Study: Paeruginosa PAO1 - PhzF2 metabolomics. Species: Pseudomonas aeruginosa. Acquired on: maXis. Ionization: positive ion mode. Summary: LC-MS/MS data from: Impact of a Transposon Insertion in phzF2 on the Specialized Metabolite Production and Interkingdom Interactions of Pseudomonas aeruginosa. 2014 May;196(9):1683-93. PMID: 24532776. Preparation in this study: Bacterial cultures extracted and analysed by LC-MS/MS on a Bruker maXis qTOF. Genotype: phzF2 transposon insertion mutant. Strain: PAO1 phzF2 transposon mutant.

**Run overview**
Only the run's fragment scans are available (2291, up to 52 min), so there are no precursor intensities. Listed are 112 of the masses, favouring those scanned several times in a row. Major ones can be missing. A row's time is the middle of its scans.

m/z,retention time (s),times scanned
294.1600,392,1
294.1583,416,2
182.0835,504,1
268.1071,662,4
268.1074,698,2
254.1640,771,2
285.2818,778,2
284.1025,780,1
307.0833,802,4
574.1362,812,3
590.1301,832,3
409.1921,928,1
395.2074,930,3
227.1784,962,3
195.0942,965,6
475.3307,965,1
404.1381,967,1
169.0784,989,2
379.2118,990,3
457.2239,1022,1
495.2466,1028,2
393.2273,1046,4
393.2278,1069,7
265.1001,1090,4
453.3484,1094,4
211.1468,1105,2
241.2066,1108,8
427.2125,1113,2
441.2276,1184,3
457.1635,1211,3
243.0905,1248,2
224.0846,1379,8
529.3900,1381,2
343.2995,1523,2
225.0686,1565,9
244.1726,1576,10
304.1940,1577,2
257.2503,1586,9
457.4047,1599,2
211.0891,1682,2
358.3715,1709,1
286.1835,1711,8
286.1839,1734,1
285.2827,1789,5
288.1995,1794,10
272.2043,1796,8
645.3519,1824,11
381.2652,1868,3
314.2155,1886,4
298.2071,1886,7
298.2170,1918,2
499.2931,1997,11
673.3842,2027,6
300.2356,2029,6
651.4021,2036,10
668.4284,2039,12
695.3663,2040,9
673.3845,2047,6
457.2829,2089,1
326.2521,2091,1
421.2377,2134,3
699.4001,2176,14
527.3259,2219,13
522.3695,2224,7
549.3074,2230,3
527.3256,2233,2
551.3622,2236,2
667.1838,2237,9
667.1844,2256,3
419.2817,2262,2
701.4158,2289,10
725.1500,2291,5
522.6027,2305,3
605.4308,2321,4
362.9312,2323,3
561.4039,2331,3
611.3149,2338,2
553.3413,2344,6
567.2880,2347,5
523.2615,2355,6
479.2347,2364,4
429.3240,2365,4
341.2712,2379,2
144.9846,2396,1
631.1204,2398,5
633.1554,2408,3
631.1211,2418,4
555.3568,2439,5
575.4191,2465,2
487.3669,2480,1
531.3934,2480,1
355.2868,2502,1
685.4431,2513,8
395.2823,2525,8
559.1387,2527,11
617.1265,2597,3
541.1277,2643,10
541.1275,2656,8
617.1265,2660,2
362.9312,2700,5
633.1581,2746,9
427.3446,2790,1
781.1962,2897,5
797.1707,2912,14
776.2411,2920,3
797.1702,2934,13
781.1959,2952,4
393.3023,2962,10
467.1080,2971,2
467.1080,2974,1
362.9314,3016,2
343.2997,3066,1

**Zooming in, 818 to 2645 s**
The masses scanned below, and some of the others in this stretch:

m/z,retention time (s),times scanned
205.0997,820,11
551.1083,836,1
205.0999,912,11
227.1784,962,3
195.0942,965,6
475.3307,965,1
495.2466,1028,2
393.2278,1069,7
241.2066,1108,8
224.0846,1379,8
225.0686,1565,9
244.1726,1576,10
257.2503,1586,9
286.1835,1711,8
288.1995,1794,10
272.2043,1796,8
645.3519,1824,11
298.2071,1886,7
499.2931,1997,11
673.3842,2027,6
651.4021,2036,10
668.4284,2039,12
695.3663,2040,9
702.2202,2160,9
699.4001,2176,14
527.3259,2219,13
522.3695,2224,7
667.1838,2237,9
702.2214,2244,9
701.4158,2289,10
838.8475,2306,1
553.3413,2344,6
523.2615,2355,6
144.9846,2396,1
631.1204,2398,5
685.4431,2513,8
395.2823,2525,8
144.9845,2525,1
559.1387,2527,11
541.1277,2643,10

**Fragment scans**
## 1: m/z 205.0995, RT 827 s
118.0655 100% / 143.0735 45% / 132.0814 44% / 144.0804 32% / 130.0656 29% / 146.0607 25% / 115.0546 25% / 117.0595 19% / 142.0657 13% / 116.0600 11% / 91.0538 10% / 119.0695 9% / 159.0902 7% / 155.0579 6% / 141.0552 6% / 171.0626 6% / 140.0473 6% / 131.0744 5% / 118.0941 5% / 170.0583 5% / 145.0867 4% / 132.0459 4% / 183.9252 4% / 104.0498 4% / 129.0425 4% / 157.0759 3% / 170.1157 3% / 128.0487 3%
[M+H]+ of C11H12N2O2; best candidate, uncertain: Tryptophan, NC(Cc1c[nH]c2ccccc12)C(=O)O. (p = 0.70). Class: Indoles and derivatives.
Ranked candidates for C11H12N2O2 [M+H]+:
  Tryptophan, NC(Cc1c[nH]c2ccccc12)C(=O)O 0.70
  other 0.30
Peaks:
  m/z 91.0538 C7H7+ (C4H6N2O2 lost)
  m/z 115.0546 C9H7+ (C2H6N2O2 lost)
  m/z 118.0655 C8H8N+ (C3H5NO2 lost)
  m/z 130.0656 C9H8N+ (C2H5NO2 lost)
  m/z 132.0814 C9H10N+ (C2H3NO2 lost)
  m/z 142.0657 C10H8N+ (CH5NO2 lost)
  m/z 144.0804 C10H10N+ (CH3NO2 lost)
  m/z 146.0607 C9H8NO+ (C2H5NO lost)

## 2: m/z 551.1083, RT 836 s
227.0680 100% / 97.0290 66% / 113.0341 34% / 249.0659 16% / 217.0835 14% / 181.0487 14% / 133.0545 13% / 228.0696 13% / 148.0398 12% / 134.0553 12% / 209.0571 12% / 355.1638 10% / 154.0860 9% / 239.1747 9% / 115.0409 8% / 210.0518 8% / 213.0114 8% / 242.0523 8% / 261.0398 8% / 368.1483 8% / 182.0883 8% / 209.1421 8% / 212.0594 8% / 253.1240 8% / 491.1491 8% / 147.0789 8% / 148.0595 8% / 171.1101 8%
Best ion formula, uncertain: C18H24N4O14P+. (p = 0.59).
Ranked candidates for C18H23N4O14P [M+H]+:
  Uridylyl-(3',5')-uridine, O=c1ccn(C2OC(COP(=O)(O)OC3C(CO)OC(n4ccc(=O)[nH]c4=O)C3O)C(O)C2O)c(=O)[nH]1 0.40
  O=c1ccn(C2OC(COP(=O)(O)OC3C(O)C(CO)OC3n3ccc(=O)[nH]c3=O)C(O)C2O)c(=O)[nH]1 0.07
  O=c1ccn(C2OC(COP(=O)(O)OCC3OC(n4ccc(=O)[nH]c4=O)C(O)C3O)C(O)C2O)c(=O)[nH]1 0.04
  other 0.49
Peaks:
  m/z 97.0290 C5H5O2+
  m/z 113.0341 C4H5N2O2+
  m/z 134.0553 C3H8N3O3+
  m/z 148.0398 C8H6NO2+
  m/z 148.0595 C5H10NO4+
  m/z 154.0860 C8H12NO2+
  m/z 355.1638 C15H23N4O6+ (C3HO8P lost)
  m/z 368.1483 C16H22N3O7+ (C2H2NO7P lost)

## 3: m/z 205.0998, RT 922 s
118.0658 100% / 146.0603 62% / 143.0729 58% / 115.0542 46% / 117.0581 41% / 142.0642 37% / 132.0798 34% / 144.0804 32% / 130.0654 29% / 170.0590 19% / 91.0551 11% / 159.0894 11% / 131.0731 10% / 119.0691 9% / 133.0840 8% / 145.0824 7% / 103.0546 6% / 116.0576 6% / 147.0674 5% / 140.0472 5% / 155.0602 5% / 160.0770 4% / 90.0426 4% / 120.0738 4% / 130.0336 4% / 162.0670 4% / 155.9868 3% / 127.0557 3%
Likely Tryptophan, NC(Cc1c[nH]c2ccccc12)C(=O)O (C11H12N2O2, [M+H]+). (p = 0.71). Class: Indoles and derivatives.
Ranked candidates for C11H12N2O2 [M+H]+:
  Tryptophan, NC(Cc1c[nH]c2ccccc12)C(=O)O 0.71
  other 0.29
Peaks:
  m/z 91.0551 C7H7+ (C4H6N2O2 lost)
  m/z 103.0546 C8H7+ (C3H6N2O2 lost)
  m/z 115.0542 C9H7+ (C2H6N2O2 lost)
  m/z 118.0658 C8H8N+ from *c1c[nH]c2ccccc12
  m/z 130.0654 C9H8N+ indolylmethyl (quinolinium)
  m/z 132.0798 C9H10N+ from *Cc1c[nH]c2ccccc12
  m/z 142.0642 C10H8N+ (CH5NO2 lost)
  m/z 144.0804 C10H10N+ (CH3NO2 lost)
  m/z 146.0603 C9H8NO+ (C2H5NO lost)
  m/z 155.0602 C10H7N2+
  m/z 160.0770 C10H10NO+ (CH3NO lost)
  m/z 170.0590 C11H8NO+ (H2O + NH3 lost)

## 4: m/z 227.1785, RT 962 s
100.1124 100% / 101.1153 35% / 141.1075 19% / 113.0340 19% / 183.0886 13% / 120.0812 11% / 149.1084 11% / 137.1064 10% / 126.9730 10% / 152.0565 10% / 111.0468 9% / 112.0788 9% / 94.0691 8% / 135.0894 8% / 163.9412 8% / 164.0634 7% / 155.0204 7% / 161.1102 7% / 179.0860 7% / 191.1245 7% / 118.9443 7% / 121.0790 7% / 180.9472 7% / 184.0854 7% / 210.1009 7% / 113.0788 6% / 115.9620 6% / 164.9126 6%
Not annotated.

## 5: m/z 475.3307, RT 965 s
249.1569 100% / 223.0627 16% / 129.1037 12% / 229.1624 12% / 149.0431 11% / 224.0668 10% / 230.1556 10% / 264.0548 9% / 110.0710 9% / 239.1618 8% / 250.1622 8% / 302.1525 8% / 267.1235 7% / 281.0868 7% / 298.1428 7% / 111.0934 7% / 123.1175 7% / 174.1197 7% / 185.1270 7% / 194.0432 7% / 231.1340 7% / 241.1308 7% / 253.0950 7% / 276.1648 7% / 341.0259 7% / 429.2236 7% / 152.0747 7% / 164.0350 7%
Small ions: 129.1037 C6H13N2O+, 123.1175 C9H15+.

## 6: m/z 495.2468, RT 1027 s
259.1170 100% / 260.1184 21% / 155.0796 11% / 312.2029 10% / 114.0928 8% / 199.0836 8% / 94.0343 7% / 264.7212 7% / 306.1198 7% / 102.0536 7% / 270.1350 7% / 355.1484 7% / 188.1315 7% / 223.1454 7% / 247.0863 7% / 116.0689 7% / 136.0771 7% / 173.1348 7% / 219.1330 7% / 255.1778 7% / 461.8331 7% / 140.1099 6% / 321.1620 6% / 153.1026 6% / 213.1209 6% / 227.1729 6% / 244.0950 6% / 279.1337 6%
Small ions: 114.0928 C6H12NO+, 102.0536 C4H8NO2+.

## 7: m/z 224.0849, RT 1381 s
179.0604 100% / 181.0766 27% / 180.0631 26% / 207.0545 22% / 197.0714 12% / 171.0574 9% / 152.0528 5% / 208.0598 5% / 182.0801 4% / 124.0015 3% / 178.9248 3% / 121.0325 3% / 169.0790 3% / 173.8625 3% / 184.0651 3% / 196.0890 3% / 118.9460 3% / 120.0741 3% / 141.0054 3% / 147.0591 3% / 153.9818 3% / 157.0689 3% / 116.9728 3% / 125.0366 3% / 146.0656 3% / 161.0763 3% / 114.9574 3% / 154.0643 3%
C13H10N3O+; most likely C13H9N3O as [M+H]+. No structure assigned. A better scan would help confirm this. (p = 0.84).
Ranked candidates for C13H9N3O [M+H]+:
  phenazine-1-carboxamide, NC(=O)c1cccc2nc3ccccc3nc12 0.36
  other 0.64
Peaks:
  m/z 179.0604 C12H7N2+ (CH3NO lost)
  m/z 181.0766 C12H9N2+ (HNCO lost)
  m/z 197.0714 C12H9N2O+ (HCN lost)
  m/z 207.0545 C13H7N2O+ (NH3 lost)

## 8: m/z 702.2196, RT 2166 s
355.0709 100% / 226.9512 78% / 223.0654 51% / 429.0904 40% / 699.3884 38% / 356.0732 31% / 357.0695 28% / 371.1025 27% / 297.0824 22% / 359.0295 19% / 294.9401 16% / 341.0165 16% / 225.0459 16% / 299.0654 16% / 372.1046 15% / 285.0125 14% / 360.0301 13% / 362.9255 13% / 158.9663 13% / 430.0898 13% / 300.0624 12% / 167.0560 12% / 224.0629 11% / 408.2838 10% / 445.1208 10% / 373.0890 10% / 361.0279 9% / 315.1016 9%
Likely siloxane background ion. (p = 0.95)

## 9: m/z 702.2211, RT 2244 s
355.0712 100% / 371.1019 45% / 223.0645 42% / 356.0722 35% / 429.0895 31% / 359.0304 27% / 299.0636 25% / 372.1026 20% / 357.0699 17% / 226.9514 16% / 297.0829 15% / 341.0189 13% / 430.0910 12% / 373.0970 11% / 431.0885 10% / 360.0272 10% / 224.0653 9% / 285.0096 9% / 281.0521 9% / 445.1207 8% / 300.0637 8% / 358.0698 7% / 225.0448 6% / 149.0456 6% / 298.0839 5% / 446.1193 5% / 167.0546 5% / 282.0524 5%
Likely siloxane background ion. (p = 0.95)

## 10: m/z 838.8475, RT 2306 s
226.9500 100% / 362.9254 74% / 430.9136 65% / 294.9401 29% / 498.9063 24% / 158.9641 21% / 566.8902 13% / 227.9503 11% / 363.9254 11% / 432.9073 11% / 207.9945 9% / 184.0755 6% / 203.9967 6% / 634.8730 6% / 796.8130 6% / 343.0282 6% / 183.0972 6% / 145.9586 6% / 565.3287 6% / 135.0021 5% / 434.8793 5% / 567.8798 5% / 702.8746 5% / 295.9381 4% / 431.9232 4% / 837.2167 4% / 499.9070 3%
Reads as salt cluster ion (C12H8O20F6Na11+). (p = 0.89)

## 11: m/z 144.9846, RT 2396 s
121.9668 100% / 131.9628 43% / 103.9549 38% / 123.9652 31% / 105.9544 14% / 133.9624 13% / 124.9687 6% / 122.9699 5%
Likely inorganic or metal-containing ion. (p = 0.80)

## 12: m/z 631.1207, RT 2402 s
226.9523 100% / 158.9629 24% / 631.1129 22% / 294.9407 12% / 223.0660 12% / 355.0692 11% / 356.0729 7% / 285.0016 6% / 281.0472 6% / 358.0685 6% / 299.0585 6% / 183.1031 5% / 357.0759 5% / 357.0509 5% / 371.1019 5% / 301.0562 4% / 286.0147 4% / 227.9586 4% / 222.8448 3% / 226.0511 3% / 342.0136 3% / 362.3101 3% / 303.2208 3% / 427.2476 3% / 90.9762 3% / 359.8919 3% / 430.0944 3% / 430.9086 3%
Likely inorganic or metal-containing ion. (p = 0.80)

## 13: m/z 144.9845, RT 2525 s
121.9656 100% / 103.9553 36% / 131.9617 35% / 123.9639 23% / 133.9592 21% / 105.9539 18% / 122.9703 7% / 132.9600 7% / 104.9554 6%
Likely inorganic or metal-containing ion. (p = 0.80)

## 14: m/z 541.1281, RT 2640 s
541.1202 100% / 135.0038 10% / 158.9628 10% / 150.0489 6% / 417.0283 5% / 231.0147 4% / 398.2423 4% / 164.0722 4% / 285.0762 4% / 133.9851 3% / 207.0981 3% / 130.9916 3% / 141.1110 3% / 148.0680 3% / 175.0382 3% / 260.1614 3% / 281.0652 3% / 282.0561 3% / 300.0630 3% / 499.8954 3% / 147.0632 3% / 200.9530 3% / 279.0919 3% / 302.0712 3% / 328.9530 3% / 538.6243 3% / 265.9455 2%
Candidate ion formulas, none certain: C21H25N4O11S+ 0.12.

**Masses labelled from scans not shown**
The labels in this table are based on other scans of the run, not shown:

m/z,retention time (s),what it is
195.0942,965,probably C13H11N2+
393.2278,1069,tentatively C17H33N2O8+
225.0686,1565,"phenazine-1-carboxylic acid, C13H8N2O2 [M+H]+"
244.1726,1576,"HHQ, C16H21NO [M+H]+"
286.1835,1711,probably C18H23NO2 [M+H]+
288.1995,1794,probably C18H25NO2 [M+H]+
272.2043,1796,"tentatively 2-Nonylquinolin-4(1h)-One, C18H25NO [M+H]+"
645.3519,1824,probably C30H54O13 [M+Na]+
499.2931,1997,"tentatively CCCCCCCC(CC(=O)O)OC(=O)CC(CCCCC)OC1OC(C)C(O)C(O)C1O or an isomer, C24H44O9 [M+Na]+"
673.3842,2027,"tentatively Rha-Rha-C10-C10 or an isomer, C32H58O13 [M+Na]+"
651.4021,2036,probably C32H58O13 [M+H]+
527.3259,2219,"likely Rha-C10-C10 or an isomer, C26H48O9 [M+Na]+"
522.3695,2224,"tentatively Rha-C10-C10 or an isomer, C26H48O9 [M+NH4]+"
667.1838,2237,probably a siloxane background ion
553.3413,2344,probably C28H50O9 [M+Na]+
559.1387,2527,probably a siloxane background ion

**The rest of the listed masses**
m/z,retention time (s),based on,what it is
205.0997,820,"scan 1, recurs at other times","tentatively Tryptophan, C11H12N2O2 [M+H]+ (perhaps background, or a peak's tail)"
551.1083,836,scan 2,tentatively C18H24N4O14P+
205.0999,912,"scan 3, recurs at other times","likely Tryptophan, C11H12N2O2 [M+H]+ (perhaps background, or a peak's tail)"
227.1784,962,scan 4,unassigned
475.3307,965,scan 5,unassigned
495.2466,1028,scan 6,unassigned
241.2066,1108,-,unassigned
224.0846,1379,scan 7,probably C13H9N3O [M+H]+
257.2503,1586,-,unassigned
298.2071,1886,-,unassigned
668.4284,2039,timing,probably [M+NH4]+ of the molecule that gives 651.4021 (C32H58O13)
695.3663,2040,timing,probably [M+2Na-H]+ of the molecule that gives 651.4021 (C32H58O13)
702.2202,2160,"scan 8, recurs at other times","probably a siloxane background ion (perhaps background, or a peak's tail)"
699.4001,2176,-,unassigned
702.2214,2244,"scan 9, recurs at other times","probably a siloxane background ion (perhaps background, or a peak's tail)"
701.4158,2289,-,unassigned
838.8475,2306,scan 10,probably a salt cluster ion
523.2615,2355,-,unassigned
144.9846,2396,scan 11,probably an inorganic or metal-containing ion
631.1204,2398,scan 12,probably an inorganic or metal-containing ion
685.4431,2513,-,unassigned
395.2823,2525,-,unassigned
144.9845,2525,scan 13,probably an inorganic or metal-containing ion
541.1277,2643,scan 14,unassigned

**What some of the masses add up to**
- At 2036 s, 3 masses probably come from one molecule, C32H58O13: 651.4021 [M+H]+, 668.4284 [M+NH4]+ and 695.3663 [M+2Na-H]+.